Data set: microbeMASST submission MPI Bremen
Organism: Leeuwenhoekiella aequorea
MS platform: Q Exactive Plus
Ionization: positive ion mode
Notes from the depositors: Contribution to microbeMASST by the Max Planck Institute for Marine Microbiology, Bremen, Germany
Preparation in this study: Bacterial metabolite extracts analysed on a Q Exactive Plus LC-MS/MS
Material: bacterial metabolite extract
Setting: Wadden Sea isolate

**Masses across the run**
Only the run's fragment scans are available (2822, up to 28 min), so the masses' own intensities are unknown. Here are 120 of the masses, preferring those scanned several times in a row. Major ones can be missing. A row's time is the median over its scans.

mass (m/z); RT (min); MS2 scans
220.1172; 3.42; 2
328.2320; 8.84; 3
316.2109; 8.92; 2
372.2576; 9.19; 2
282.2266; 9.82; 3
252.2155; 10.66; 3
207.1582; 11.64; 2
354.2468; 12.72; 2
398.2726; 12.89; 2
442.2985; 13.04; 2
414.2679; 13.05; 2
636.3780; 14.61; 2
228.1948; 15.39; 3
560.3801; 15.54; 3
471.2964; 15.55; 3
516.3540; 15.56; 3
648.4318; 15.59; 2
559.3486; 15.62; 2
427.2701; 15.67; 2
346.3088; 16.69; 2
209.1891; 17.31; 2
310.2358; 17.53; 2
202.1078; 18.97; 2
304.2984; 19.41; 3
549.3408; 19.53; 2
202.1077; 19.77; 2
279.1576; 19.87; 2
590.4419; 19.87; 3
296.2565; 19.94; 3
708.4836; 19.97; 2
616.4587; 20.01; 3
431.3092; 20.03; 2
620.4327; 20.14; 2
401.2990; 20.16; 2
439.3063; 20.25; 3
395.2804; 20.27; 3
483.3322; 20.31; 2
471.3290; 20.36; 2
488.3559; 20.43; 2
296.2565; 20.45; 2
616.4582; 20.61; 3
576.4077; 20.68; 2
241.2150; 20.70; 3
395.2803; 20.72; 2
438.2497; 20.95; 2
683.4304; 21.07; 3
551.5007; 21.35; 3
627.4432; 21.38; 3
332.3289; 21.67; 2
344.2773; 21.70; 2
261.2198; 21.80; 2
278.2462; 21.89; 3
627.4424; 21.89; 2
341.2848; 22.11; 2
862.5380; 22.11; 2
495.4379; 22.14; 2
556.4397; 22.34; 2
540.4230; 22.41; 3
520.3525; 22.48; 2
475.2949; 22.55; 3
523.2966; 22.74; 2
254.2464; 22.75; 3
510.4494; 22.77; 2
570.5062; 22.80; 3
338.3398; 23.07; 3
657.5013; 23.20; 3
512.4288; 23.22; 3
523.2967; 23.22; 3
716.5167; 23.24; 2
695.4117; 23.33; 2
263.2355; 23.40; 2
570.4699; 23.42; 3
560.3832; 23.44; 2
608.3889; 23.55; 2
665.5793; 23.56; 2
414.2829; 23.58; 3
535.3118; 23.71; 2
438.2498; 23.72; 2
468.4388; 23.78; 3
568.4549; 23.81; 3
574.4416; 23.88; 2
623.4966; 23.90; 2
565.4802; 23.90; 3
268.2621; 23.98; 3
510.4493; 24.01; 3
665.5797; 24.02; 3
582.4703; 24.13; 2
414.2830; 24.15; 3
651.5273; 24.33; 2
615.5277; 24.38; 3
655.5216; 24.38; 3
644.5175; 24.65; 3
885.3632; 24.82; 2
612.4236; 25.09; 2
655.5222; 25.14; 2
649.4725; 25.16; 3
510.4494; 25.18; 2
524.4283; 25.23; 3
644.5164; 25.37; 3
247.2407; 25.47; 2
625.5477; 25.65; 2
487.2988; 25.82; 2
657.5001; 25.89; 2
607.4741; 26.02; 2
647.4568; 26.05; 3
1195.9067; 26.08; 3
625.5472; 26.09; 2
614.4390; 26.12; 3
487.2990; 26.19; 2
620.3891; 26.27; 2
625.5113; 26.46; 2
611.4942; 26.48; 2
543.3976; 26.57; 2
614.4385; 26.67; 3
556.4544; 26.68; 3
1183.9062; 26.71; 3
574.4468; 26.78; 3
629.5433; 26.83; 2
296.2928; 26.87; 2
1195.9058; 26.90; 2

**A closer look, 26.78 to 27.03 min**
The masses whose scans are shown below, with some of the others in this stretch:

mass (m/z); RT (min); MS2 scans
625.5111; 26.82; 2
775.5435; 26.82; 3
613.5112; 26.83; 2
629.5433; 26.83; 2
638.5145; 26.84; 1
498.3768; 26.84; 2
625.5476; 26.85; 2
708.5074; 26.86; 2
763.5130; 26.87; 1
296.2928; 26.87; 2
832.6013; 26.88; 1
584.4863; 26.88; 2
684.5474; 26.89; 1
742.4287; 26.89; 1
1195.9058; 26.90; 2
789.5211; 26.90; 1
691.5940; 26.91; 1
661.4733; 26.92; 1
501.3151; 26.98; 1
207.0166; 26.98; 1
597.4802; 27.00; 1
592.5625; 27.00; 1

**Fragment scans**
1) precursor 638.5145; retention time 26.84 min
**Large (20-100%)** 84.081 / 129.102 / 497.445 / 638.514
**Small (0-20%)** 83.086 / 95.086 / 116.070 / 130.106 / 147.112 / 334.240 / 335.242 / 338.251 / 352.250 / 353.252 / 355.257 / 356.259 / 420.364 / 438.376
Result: Likely formula C37H68N2O6 ([M+H]+, ion C37H69N2O6+). What was isolated is the M+1 isotope of that ion. Confidence 0.71.

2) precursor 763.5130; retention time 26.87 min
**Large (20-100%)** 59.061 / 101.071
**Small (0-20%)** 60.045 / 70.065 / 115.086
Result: By mass alone: 115.086 C5H11N2O+, 101.071 C4H9N2O+, 60.045 C2H6NO+, 59.061 C2H7N2+.

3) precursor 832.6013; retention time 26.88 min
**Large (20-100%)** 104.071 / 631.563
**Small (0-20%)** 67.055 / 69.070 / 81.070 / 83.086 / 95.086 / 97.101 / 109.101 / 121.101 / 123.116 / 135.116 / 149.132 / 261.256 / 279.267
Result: By mass alone: 109.101 C8H13+, 104.071 C4H10NO2+, 95.086 C7H11+, 81.070 C6H9+, 69.070 C5H9+.

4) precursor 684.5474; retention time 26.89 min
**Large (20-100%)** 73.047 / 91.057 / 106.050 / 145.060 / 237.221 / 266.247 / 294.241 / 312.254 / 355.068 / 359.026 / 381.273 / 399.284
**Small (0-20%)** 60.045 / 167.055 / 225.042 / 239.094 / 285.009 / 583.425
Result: Fragments: 294.241 C18H32NO2+, 237.221 C16H29O+, 145.060 C5H9N2O3+. [M+NH4]+ of C38H70N2O7; a weak lead is CCCCCCCCC=CCCCCCCCC(=O)OC(CCCCCCC)CCCCCCC(=O)NCC(=O)NC(CO)C(=O)O or something close to it. Confidence 0.52. Class: Carboxylic acids and derivatives.

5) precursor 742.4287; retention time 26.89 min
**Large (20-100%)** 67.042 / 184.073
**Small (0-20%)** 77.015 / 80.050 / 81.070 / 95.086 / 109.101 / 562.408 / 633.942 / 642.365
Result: By mass alone: 109.101 C8H13+, 95.086 C7H11+, 81.070 C6H9+, 80.050 C5H6N+.

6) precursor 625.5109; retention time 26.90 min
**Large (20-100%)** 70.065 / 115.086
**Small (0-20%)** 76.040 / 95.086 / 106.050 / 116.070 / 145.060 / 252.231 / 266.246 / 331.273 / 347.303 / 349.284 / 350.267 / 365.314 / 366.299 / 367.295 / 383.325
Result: Ranked ion formulas (unconfirmed): C36H69N2O6+ 0.44. By mass alone: 145.060 C5H9N2O3+, 116.070 C5H10NO2+, 115.086 C5H11N2O+, 106.050 C3H8NO3+, 70.065 C4H8N+. Commonly read as 70.065 (proline immonium), though other structures fit.

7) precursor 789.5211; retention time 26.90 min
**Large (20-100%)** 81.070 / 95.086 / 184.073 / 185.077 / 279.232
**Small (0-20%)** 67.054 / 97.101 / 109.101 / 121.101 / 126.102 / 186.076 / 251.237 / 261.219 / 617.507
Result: By mass alone: 126.102 C6H12N3+, 109.101 C8H13+, 95.086 C7H11+, 81.070 C6H9+, 67.054 C5H7+.

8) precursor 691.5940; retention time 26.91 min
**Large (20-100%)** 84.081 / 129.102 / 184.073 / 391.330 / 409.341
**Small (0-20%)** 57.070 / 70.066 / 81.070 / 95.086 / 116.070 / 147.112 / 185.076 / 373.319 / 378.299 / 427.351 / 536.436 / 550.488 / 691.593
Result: By mass alone: 147.112 C6H15N2O2+, 129.102 C6H13N2O+, 116.070 C5H10NO2+, 84.081 C5H10N+, 81.070 C6H9+. Commonly read as 84.081 (lysine or pipecolate immonium), though other structures fit.

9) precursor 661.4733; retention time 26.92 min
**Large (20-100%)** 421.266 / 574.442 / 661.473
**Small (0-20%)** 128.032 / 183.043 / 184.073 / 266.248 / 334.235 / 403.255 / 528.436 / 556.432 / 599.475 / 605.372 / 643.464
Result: Fragment formulas: 643.464 C36H64N2NaO6+, 574.442 C33H61NNaO5+, 421.266 C21H38N2NaO5+. [M+Na]+ of C36H66N2O7; a weak lead is CC(C)CCCCCCCC=CCCC(=O)OC(CCCCCCCCCCC(C)C)CC(=O)NCC(=O)NC(CO)C(=O)O or something close to it. Confidence 0.52.
Chance of each structure for C36H66N2O7 [M+Na]+:
CC(C)CCCCCCCC=CCCC(=O)OC(CCCCCCCCCCC(C)C)CC(=O)NCC(=O)NC(CO)C(=O)O 0.32
CCCCCC=CCCCCCCCC(=O)OC(CCCCCCCC)CCCCCCC(=O)NCC(=O)NC(CO)C(=O)O 0.13
something else 0.55

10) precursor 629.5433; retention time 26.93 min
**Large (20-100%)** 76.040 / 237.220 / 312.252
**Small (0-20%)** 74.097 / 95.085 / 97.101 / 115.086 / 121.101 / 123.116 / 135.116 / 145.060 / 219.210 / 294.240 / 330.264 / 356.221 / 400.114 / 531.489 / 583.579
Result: Ranked ion formulas (unconfirmed): C36H73N2O6+ 0.73. By mass alone: 145.060 C5H9N2O3+, 121.101 C9H13+, 115.086 C5H11N2O+, 76.040 C2H6NO2+, 74.097 C4H12N+.

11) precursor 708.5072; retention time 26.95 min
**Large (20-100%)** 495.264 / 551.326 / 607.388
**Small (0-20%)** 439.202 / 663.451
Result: Ranked ion formulas (unconfirmed): C44H71NO4P+ 0.10. Losses from the precursor: C2H7N to 663.451.

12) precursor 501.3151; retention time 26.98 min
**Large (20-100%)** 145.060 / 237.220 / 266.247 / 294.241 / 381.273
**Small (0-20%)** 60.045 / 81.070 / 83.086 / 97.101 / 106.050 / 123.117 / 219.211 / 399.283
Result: Assigned ions: 294.241 C18H32NO2+, 237.220 C16H29O+, 145.060 C5H9N2O3+. Likely formula C25H44N2O8 ([M+H]+, ion C25H45N2O8+). Confidence 0.77.

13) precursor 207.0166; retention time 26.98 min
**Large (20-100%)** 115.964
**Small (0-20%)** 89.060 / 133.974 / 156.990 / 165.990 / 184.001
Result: Reads as inorganic or metal-containing ion. A better scan would help confirm this. Confidence 0.78.

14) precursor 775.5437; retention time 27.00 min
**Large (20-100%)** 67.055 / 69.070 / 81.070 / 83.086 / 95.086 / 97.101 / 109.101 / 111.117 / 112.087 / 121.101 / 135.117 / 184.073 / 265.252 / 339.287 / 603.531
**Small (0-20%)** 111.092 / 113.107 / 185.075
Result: By mass alone: 97.101 C7H13+, 95.086 C7H11+, 83.086 C6H11+, 81.070 C6H9+, 69.070 C5H9+.

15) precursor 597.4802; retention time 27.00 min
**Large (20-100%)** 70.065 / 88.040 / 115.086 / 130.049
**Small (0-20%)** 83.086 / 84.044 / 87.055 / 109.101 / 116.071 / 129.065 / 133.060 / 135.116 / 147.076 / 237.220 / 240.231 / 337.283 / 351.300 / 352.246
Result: Tentative composition C34H65N2O6+. Confidence 0.51.

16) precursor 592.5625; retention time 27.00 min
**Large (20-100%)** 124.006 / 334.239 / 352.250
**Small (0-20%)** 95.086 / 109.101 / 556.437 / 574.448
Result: Tentative composition C38H74NO3+. Some main peaks are unassigned, so the spectrum may be mixed.

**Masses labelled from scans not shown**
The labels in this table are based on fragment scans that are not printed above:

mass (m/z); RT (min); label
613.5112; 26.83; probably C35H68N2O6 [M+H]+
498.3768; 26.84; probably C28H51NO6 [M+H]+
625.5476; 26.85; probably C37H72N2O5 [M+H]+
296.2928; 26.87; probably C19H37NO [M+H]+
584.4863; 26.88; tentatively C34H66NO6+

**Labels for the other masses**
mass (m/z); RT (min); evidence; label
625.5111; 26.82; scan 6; unknown
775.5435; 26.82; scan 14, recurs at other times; unknown (perhaps background, or a peak's tail)
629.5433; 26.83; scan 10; unknown
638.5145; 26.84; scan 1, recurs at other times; perhaps an isotope peak of C37H69N2O6+ (perhaps background, or a peak's tail)
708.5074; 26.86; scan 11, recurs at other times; unknown (perhaps background, or a peak's tail)
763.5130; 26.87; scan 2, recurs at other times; unknown (perhaps background, or a peak's tail)
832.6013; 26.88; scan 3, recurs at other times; unknown (perhaps background, or a peak's tail)
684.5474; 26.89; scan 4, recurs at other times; tentatively CCCCCCCCC=CCCCCCCCC(=O)OC(CCCCCCC)CCCCCCC(=O)NCC(=O)NC(CO)C(=O)O or an isomer, C38H70N2O7 [M+NH4]+ (perhaps background, or a peak's tail)
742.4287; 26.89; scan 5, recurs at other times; unknown (perhaps background, or a peak's tail)
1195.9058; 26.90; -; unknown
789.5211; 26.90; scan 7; unknown
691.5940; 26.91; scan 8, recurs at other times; unknown (perhaps background, or a peak's tail)
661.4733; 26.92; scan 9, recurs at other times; tentatively CC(C)CCCCCCCC=CCCC(=O)OC(CCCCCCCCCCC(C)C)CC(=O)NCC(=O)NC(CO)C(=O)O or an isomer, C36H66N2O7 [M+Na]+ (perhaps background, or a peak's tail)
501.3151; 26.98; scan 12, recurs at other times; probably C25H44N2O8 [M+H]+ (perhaps background, or a peak's tail)
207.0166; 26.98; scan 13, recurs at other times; probably an inorganic or metal-containing ion (perhaps background, or a peak's tail)
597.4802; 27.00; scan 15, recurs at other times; tentatively C34H65N2O6+ (perhaps background, or a peak's tail)
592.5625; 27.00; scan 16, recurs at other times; tentatively C38H74NO3+ (the spectrum may be mixed) (perhaps background, or a peak's tail)